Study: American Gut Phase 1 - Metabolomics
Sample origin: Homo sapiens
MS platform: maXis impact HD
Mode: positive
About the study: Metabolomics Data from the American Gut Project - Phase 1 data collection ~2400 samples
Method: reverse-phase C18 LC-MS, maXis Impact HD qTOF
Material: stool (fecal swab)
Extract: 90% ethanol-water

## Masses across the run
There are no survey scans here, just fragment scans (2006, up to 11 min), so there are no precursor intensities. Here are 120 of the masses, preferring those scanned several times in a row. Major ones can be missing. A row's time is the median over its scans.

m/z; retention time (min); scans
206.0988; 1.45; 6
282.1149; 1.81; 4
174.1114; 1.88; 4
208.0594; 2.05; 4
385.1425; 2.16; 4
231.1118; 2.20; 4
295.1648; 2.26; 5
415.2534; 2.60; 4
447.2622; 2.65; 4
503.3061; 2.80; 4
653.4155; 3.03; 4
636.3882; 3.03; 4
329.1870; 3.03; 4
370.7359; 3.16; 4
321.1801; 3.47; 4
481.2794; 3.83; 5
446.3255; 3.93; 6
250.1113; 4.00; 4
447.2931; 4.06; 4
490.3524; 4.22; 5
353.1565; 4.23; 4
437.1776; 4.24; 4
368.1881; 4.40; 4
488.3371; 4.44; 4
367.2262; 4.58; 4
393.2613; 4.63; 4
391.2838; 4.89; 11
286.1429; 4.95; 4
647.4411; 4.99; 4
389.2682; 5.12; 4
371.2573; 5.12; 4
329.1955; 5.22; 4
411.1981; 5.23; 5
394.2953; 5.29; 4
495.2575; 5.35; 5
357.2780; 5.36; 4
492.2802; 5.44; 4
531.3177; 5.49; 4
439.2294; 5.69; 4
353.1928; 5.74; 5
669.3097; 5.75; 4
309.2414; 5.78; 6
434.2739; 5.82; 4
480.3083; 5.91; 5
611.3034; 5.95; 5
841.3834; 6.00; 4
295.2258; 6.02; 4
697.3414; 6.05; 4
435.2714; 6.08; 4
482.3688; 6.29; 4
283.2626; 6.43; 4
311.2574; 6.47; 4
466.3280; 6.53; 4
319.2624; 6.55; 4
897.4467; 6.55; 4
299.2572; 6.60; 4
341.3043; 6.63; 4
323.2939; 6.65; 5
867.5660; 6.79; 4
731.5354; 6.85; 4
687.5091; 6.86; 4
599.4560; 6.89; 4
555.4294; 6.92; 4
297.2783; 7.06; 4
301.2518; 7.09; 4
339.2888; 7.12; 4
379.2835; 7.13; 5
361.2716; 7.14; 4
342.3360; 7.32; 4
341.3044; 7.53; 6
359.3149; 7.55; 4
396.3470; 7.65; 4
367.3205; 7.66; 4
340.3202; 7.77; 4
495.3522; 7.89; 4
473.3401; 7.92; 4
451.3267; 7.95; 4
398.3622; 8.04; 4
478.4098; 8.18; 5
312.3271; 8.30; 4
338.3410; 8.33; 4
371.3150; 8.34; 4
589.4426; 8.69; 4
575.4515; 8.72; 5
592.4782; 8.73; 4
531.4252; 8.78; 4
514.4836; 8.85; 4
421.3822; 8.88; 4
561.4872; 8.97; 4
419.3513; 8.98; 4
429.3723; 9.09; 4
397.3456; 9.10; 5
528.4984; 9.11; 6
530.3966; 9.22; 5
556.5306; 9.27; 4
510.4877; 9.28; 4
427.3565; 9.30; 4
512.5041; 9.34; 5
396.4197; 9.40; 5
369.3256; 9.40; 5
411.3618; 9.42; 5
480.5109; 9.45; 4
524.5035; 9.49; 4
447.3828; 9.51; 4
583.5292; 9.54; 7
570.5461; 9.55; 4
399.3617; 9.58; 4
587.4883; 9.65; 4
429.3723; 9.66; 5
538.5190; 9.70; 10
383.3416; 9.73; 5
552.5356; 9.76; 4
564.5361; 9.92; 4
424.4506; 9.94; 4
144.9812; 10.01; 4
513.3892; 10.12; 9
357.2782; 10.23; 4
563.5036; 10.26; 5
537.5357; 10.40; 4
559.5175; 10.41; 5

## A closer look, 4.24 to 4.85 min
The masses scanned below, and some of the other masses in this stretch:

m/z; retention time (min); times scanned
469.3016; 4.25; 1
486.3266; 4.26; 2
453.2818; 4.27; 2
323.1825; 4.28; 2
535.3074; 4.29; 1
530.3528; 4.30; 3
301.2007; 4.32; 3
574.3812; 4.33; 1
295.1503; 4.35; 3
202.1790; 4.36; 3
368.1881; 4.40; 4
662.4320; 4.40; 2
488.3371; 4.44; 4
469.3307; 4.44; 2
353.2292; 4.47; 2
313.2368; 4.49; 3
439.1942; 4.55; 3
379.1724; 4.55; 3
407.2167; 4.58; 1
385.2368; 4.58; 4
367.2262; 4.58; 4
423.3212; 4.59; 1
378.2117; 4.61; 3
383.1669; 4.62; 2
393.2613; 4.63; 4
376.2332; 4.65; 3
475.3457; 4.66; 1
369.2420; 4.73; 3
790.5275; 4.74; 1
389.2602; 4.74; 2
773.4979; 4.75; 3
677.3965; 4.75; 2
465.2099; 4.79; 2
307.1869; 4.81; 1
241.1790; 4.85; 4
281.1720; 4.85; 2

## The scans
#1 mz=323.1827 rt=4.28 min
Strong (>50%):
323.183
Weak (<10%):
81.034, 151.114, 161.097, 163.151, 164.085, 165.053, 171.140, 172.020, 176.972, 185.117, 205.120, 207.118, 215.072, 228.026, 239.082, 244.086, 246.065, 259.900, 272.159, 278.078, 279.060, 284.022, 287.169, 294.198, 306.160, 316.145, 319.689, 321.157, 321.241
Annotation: Ion formula probably C16H28NaO5+. Another ion of the same compound would help confirm this.

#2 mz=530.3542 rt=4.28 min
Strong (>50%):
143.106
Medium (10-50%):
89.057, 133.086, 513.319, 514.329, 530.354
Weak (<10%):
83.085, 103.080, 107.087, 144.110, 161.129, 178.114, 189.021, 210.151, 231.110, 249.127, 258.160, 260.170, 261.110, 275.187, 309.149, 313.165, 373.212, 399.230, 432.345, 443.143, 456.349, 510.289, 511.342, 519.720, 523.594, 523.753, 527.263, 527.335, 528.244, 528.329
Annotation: [M+NH4]+ of C24H48O11; best candidate, uncertain: CCCCCC(=O)OCCOCCOCCOCCOCCOCCOCCOCCOCCO. Confidence 0.67. Likely class: Fatty Acyls. A better scan would help confirm this.
Chance of each structure for C24H48O11 [M+NH4]+: CCCCCC(=O)OCCOCCOCCOCCOCCOCCOCCOCCOCCO: 0.67 | not listed: 0.33
Peak assignments: 530.354 = C24H52NO11+ precursor | 513.319 = C24H49O11+ loss of NH3 | 261.110 = C15H17O4+ | 249.127 = C18H17O+ | 143.106 = C8H15O2+ | 133.086 = C6H13O3+ | 83.085 = C6H11+

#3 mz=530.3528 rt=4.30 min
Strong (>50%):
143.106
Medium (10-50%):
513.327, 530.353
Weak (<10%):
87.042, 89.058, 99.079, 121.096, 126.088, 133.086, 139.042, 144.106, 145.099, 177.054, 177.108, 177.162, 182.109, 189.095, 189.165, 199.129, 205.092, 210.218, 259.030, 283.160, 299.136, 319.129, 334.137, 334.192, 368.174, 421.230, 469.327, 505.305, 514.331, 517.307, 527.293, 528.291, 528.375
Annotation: Ion formula probably C24H52NO11+. A better scan would help confirm this. Confidence 0.88.
Peak assignments: 530.353 = C24H52NO11+ precursor | 513.327 = C24H49O11+ loss of NH3 | 143.106 = C8H15O2+ | 133.086 = C6H13O3+ | 87.042 = C4H7O2+

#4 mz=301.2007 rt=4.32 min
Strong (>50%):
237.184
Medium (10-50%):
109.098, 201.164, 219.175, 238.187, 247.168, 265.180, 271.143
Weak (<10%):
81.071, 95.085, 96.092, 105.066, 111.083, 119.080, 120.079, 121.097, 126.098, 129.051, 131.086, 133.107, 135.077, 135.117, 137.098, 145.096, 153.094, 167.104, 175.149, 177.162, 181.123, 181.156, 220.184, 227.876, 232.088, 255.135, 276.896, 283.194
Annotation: Ion formula probably C16H29O5+. Confidence 0.60.
Peak assignments: 265.180 = C16H25O3+ loss of 2 H2O | 247.168 = C16H23O2+ loss of 3 H2O | 237.184 = C15H25O2+ loss of CH2O2 + H2O | 201.164 = C15H21+ | 181.156 = C12H21O+ loss of C4H8O4 | 181.123 = C11H17O2+ loss of C5H12O3 | 177.162 = C13H21+ loss of C3H8O5 | 135.117 = C10H15+ loss of C6H14O5 | 131.086 = C10H11+ | 95.085 = C7H11+ | 81.071 = C6H9+

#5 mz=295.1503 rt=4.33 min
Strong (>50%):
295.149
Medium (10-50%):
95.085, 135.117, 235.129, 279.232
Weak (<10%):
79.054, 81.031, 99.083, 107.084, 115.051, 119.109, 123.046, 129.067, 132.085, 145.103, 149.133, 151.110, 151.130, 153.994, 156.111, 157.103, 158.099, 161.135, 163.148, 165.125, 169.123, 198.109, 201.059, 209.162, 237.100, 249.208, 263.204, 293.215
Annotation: Ion formula probably C14H24NaO5+. A better scan would help confirm this.

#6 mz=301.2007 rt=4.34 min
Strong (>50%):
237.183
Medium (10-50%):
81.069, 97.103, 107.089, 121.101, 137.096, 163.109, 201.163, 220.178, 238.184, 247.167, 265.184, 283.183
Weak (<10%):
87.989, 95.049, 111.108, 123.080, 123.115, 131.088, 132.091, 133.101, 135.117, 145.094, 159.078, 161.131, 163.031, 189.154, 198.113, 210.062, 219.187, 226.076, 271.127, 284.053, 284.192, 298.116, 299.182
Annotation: Ion formula probably C16H29O5+. Confidence 0.59.
Peak assignments: 247.167 = C16H23O2+ loss of 3 H2O | 237.183 = C15H25O2+ loss of CH2O2 + H2O | 201.163 = C15H21+ | 161.131 = C12H17+ | 159.078 = C11H11O+ | 137.096 = C9H13O+ loss of C7H16O4 | 135.117 = C10H15+ loss of C6H14O5 | 133.101 = C10H13+ | 123.115 = C9H15+ loss of C7H14O5 | 123.080 = C8H11O+ loss of C8H18O4 | 121.101 = C9H13+ loss of C7H16O5 | 95.049 = C6H7O+ | 81.069 = C6H9+

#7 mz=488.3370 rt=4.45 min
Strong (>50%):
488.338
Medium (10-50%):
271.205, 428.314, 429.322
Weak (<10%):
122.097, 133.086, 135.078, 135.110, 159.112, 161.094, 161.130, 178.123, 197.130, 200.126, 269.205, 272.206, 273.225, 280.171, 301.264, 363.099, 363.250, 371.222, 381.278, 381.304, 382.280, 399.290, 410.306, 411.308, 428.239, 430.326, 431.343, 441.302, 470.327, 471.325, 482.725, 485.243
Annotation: C29H46NO5+; most likely C29H45NO5 as [M+H]+. No structure assigned. Confidence 0.91. Likely class: Steroids and steroid derivatives.
Peak assignments: 488.338 = C29H46NO5+ precursor | 470.327 = C29H44NO4+ loss of H2O | 428.314 = C27H42NO3+ loss of C2H4O2 | 410.306 = C27H40NO2+ loss of C2H6O3 | 381.278 = C26H37O2+ loss of C3H9NO3 | 363.250 = C22H35O4+ loss of C7H11NO | 271.205 = C19H27O+ | 200.126 = C10H18NO3+ | 197.130 = C15H17+ | 178.123 = C11H16NO+ | 161.094 = C11H13O+ | 135.078 = C9H11O+

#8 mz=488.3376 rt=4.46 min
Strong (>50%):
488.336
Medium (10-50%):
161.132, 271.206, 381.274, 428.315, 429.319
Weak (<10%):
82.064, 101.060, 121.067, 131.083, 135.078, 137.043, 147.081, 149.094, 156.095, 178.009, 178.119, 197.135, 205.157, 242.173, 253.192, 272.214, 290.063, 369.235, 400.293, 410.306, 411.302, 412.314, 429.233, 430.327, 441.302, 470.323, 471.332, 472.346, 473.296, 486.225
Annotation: C29H46NO5+; most likely C29H45NO5 as [M+H]+. No structure assigned. Confidence 0.91.
Peak assignments: 488.336 = C29H46NO5+ precursor | 470.323 = C29H44NO4+ loss of H2O | 430.327 = C27H44NO3+ loss of C2H2O2 | 428.315 = C27H42NO3+ loss of C2H4O2 | 410.306 = C27H40NO2+ loss of C2H6O3 | 381.274 = C26H37O2+ loss of C3H9NO3 | 271.206 = C19H27O+ | 253.192 = C19H25+ | 242.173 = C13H24NO3+ | 205.157 = C14H21O+ | 161.132 = C12H17+ | 149.094 = C10H13O+ | 147.081 = C10H11O+ | 137.043 = C4H9O5+ | 135.078 = C9H11O+ | 101.060 = C5H9O2+ | 82.064 = C5H8N+

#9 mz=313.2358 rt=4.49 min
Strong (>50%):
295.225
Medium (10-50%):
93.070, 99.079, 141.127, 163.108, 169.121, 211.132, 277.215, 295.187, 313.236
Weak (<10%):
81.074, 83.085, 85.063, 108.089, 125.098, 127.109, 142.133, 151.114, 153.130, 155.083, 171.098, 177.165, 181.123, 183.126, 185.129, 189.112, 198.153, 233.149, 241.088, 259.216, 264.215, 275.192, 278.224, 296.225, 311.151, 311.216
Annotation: C18H33O4+; most likely C18H32O4 as [M+H]+. No structure assigned. Confidence 0.78. Likely class: Fatty Acyls.
Peak assignments: 313.236 = C18H33O4+ precursor | 295.225 = C18H31O3+ loss of H2O | 277.215 = C18H29O2+ loss of 2 H2O | 211.132 = C12H19O3+ loss of C6H14O | 189.112 = C9H17O4+ loss of C9H16 | 181.123 = C11H17O2+ loss of C7H16O2 | 169.121 = C10H17O2+ loss of C8H16O2 | 141.127 = C9H17O+ loss of C9H16O3 | 99.079 = C6H11O+ | 93.070 = C7H9+ | 85.063 = C5H9O+ | 83.085 = C6H11+

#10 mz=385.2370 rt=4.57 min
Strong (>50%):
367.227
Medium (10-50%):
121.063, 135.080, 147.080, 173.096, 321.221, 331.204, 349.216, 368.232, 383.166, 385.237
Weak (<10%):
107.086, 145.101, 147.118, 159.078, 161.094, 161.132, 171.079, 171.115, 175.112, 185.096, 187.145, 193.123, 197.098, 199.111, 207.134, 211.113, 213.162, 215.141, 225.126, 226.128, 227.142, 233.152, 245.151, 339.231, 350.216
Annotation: C24H33O4+; most likely C24H32O4 as [M+H]+. No structure assigned. Confidence 0.94.
Chance of each structure for C24H32O4 [M+H]+: CC(CCC(=O)O)C1CCC2C3CCC4=CC(=O)C=CC4(C)C3CC(=O)C12C: 0.29 | CC12C=CC(=O)C=C1CCC1C2CCC2(C)C1C1CCC1C2(O)CCC(=O)O: 0.07 | not listed: 0.64
Peak assignments: 385.237 = C24H33O4+ precursor | 367.227 = C24H31O3+ loss of H2O | 349.216 = C24H29O2+ loss of 2 H2O | 339.231 = C23H31O2+ loss of CH2O2 | 331.204 = C24H27O+ loss of 3 H2O | 321.221 = C23H29O+ loss of CH2O2 + H2O | 245.151 = C16H21O2+ loss of C8H12O2 | 233.152 = C15H21O2+ loss of C9H12O2 | 227.142 = C16H19O+ loss of C8H14O3 | 225.126 = C16H17O+ loss of C8H16O3 | 215.141 = C15H19O+ loss of C9H14O3 | 213.162 = C16H21+ loss of C8H12O4 | 199.111 = C14H15O+ loss of C10H18O3 | 193.123 = C12H17O2+ loss of C12H16O2 | 185.096 = C13H13O+ | 175.112 = C12H15O+ | 173.096 = C12H13O+ | 171.079 = C12H11O+ | 161.094 = C11H13O+ | 147.080 = C10H11O+ | 145.101 = C11H13+ | 135.080 = C9H11O+ | 121.063 = C8H9O+ | 107.086 = C8H11+

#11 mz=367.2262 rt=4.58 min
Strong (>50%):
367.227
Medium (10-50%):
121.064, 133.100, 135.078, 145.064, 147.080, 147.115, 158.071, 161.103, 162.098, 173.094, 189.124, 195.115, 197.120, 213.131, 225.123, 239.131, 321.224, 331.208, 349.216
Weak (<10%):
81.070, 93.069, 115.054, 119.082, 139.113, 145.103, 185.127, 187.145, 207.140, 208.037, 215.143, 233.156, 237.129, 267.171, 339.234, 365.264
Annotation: Composition C24H31O3+; not identified further. Confidence 0.97.
Peak assignments: 367.227 = C24H31O3+ precursor | 349.216 = C24H29O2+ loss of H2O | 267.171 = C19H23O+ loss of C5H8O2 | 215.143 = C15H19O+ loss of C9H12O2 | 195.115 = C15H15+ loss of C9H16O3 | 187.145 = C14H19+ loss of C10H12O3 | 173.094 = C12H13O+ loss of C12H18O2 | 147.115 = C11H15+ | 147.080 = C10H11O+ | 145.064 = C10H9O+ | 133.100 = C10H13+ | 121.064 = C8H9O+ | 115.054 = C9H7+ | 93.069 = C7H9+ | 81.070 = C6H9+

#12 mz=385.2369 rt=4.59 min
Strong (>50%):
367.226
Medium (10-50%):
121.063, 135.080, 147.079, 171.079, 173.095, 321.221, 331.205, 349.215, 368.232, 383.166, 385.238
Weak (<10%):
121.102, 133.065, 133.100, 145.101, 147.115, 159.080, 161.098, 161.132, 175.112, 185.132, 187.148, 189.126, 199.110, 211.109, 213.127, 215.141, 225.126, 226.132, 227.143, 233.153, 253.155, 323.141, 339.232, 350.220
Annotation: Composition C24H33O4+; not identified further. Confidence 1.00.
Peak assignments: 385.238 = C24H33O4+ precursor | 367.226 = C24H31O3+ loss of H2O | 349.215 = C24H29O2+ loss of 2 H2O | 339.232 = C23H31O2+ loss of CH2O2 | 331.205 = C24H27O+ loss of 3 H2O | 321.221 = C23H29O+ loss of CH2O2 + H2O | 253.155 = C18H21O+ loss of C6H12O3 | 233.153 = C15H21O2+ loss of C9H12O2 | 227.143 = C16H19O+ loss of C8H14O3 | 225.126 = C16H17O+ loss of C8H16O3 | 213.127 = C15H17O+ loss of C9H16O3 | 211.109 = C15H15O+ loss of C9H18O3 | 199.110 = C14H15O+ loss of C10H18O3 | 189.126 = C13H17O+ loss of C11H16O3 | 187.148 = C14H19+ loss of C10H14O4 | 173.095 = C12H13O+ | 171.079 = C12H11O+ | 147.079 = C10H11O+ | 135.080 = C9H11O+ | 121.063 = C8H9O+

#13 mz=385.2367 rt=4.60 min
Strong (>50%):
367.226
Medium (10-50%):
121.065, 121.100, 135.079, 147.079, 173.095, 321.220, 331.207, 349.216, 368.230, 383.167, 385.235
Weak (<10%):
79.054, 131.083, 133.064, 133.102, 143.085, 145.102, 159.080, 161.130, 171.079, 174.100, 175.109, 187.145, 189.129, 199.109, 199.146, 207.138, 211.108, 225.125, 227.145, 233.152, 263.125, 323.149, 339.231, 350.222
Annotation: C24H33O4+; most likely C24H32O4 as [M+H]+. No structure assigned. Confidence 0.93.
Chance of each structure for C24H32O4 [M+H]+: CC(CCC(=O)O)C1CCC2C3CCC4=CC(=O)C=CC4(C)C3CC(=O)C12C: 0.29 | CC12C=CC(=O)C=C1CCC1C2CCC2(C)C1C1CCC1C2(O)CCC(=O)O: 0.07 | not listed: 0.64
Peak assignments: 385.235 = C24H33O4+ precursor | 367.226 = C24H31O3+ loss of H2O | 349.216 = C24H29O2+ loss of 2 H2O | 339.231 = C23H31O2+ loss of CH2O2 | 321.220 = C23H29O+ loss of CH2O2 + H2O | 263.125 = C15H19O4+ loss of C9H14 | 233.152 = C15H21O2+ loss of C9H12O2 | 225.125 = C16H17O+ loss of C8H16O3 | 207.138 = C13H19O2+ loss of C11H14O2 | 199.146 = C15H19+ loss of C9H14O4 | 173.095 = C12H13O+ | 171.079 = C12H11O+ | 159.080 = C11H11O+ | 147.079 = C10H11O+ | 143.085 = C11H11+ | 135.079 = C9H11O+ | 133.064 = C9H9O+ | 121.100 = C9H13+ | 121.065 = C8H9O+

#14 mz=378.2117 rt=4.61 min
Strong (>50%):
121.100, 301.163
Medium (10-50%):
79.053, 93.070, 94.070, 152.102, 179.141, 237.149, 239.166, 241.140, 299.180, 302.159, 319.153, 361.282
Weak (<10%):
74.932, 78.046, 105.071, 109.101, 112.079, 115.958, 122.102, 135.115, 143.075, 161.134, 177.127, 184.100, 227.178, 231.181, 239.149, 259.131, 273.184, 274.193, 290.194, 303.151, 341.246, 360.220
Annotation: C17H32NO8+; most likely C17H28O8 as [M+NH4]+. No structure assigned. Confidence 0.91. Likely class: Carboxylic acids and derivatives.
Chance of each structure for C17H28O8 [M+NH4]+: [5-acetyloxy-3,3-bis(2-acetyloxyethyl)pentyl] acetate, CC(=O)OCCC(CCOC(C)=O)(CCOC(C)=O)CCOC(C)=O: 0.14 | 4,6,8-triacetyloxynonan-2-yl acetate, CC(=O)OC(C)CC(CC(CC(C)OC(C)=O)OC(C)=O)OC(C)=O: 0.11 | [(2R,3R,4R,5S)-3,4,5-triacetyloxynonan-2-yl] acetate, CCCCC(OC(C)=O)C(OC(C)=O)C(OC(C)=O)C(C)OC(C)=O: 0.06 | CC(=O)OCC(CCCCCC(COC(C)=O)OC(C)=O)OC(C)=O (in silico): 0.03 | not listed: 0.66
Peak assignments: 302.159 = C14H24NO6+ loss of C3H8O2 | 301.163 = C15H25O6+ loss of C2H7NO2 | 290.194 = C14H28NO5+ loss of C3H4O3 | 259.131 = C16H19O3+ | 239.149 = C10H23O6+ loss of C7H9NO2 | 237.149 = C14H21O3+ | 179.141 = C12H19O+ loss of C5H13NO7 | 177.127 = C12H17O+ | 135.115 = C10H15+ | 121.100 = C9H13+ | 109.101 = C8H13+ | 105.071 = C8H9+ | 93.070 = C7H9+ | 79.053 = C6H7+

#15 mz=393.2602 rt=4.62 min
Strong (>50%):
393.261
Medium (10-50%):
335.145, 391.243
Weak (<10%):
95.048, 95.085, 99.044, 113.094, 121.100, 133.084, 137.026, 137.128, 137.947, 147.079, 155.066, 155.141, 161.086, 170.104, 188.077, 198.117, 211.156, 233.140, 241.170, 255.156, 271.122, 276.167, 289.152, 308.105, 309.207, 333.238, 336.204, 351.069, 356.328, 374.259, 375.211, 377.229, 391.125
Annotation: Ion formula probably C18H37N2O7+. Another ion of the same compound would help confirm this.

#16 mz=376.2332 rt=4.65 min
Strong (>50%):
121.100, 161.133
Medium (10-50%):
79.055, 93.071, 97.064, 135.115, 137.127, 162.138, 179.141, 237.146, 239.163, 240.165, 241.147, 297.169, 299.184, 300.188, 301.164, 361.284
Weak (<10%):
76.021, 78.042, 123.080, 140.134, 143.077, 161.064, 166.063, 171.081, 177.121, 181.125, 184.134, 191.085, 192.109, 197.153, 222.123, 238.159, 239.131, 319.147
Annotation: C18H34NO7+; most likely C18H30O7 as [M+NH4]+. No structure assigned. Confidence 0.94.
Peak assignments: 301.164 = C15H25O6+ loss of C3H9NO | 299.184 = C16H27O5+ loss of C2H7NO2 | 297.169 = C16H25O5+ | 239.163 = C14H23O3+ loss of C4H11NO4 | 197.153 = C12H21O2+ loss of C6H13NO5 | 191.085 = C15H11+ | 184.134 = C10H18NO2+ loss of C8H16O5 | 179.141 = C12H19O+ loss of C6H15NO6 | 171.081 = C12H11O+ | 166.063 = C12H8N+ | 135.115 = C10H15+ | 123.080 = C8H11O+ | 121.100 = C9H13+ | 97.064 = C6H9O+ | 93.071 = C7H9+ | 79.055 = C6H7+

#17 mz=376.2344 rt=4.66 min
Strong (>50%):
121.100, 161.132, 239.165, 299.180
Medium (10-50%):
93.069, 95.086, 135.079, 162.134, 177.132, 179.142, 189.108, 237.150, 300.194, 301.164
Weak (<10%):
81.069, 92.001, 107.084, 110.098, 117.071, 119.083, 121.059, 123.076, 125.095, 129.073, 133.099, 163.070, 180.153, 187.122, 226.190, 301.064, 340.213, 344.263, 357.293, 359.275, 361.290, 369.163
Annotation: Composition C18H34NO7+; not identified further. Confidence 0.99.
Peak assignments: 340.213 = C18H30NO5+ loss of 2 H2O | 301.164 = C15H25O6+ loss of C3H9NO | 179.142 = C12H19O+ loss of C6H15NO6 | 161.132 = C12H17+ | 135.079 = C9H11O+ | 133.099 = C10H13+ | 125.095 = C8H13O+ | 121.100 = C9H13+ | 107.084 = C8H11+ | 95.086 = C7H11+ | 93.069 = C7H9+ | 81.069 = C6H9+

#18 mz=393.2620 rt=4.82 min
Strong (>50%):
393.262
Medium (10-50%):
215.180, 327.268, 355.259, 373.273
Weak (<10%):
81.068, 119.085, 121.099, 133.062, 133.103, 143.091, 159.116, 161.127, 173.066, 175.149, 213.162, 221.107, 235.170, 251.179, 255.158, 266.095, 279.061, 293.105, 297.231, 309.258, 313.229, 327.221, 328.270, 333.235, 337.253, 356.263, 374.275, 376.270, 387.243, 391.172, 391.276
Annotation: Fragments with one fitting formula: 159.116 C12H15+, 143.091 C5H11N4O+, 119.085 C9H11+. Formula: undetermined. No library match.

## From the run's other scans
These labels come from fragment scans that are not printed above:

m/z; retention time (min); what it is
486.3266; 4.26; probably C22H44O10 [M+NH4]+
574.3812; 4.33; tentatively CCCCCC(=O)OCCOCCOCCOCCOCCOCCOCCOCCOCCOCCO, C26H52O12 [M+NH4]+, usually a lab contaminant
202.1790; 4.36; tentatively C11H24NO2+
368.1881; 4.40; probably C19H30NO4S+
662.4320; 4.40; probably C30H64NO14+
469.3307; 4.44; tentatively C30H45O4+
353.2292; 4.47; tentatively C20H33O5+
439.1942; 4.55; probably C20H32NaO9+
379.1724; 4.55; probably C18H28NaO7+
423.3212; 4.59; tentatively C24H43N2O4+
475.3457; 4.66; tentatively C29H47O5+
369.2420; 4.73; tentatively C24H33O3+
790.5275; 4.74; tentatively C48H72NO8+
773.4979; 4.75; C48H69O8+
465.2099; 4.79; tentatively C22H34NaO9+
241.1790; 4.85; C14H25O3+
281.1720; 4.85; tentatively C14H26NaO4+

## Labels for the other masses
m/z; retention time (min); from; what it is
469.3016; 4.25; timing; probably [M+H]+ of the molecule that gives 486.3266 (C22H44O10)
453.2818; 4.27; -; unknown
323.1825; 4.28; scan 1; tentatively C16H28NaO5+
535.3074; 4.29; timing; probably [M+Na]+ of the molecule that gives 530.3528 (tentatively CCCCCC(=O)OCCOCCOCCOCCOCCOCCOCCOCCOCCO), usually a lab contaminant
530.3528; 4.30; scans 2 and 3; tentatively CCCCCC(=O)OCCOCCOCCOCCOCCOCCOCCOCCOCCO, C24H48O11 [M+NH4]+, usually a lab contaminant
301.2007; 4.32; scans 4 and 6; tentatively C16H29O5+
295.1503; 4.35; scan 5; tentatively C14H24NaO5+
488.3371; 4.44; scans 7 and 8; probably C29H45NO5 [M+H]+
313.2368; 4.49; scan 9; probably C18H32O4 [M+H]+
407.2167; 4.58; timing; probably [M+Na]+ of the molecule that gives 385.2368 (C24H32O4)
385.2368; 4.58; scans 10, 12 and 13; probably C24H32O4 [M+H]+
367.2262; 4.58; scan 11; C24H31O3+
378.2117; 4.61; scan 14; probably C17H28O8 [M+NH4]+
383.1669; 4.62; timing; probably [M+Na]+ of the molecule that gives 378.2117 (C17H28O8)
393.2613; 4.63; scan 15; tentatively C18H37N2O7+
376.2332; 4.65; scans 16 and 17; probably C18H30O7 [M+NH4]+
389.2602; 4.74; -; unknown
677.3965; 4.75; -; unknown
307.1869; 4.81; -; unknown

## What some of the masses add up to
- At 4.26 min, 2 masses probably come from one molecule, C22H44O10: 486.3266 [M+NH4]+ and 469.3016 [M+H]+.
- At 4.30 min, 2 masses probably come from one molecule, tentatively CCCCCC(=O)OCCOCCOCCOCCOCCOCCOCCOCCOCCO (C24H48O11), usually a lab contaminant: 530.3528 [M+NH4]+ and 535.3074 [M+Na]+.
- At 4.58 min, 2 masses probably come from one molecule, C24H32O4: 385.2368 [M+H]+ and 407.2167 [M+Na]+.
- At 4.61 min, 2 masses probably come from one molecule, C17H28O8: 378.2117 [M+NH4]+ and 383.1669 [M+Na]+.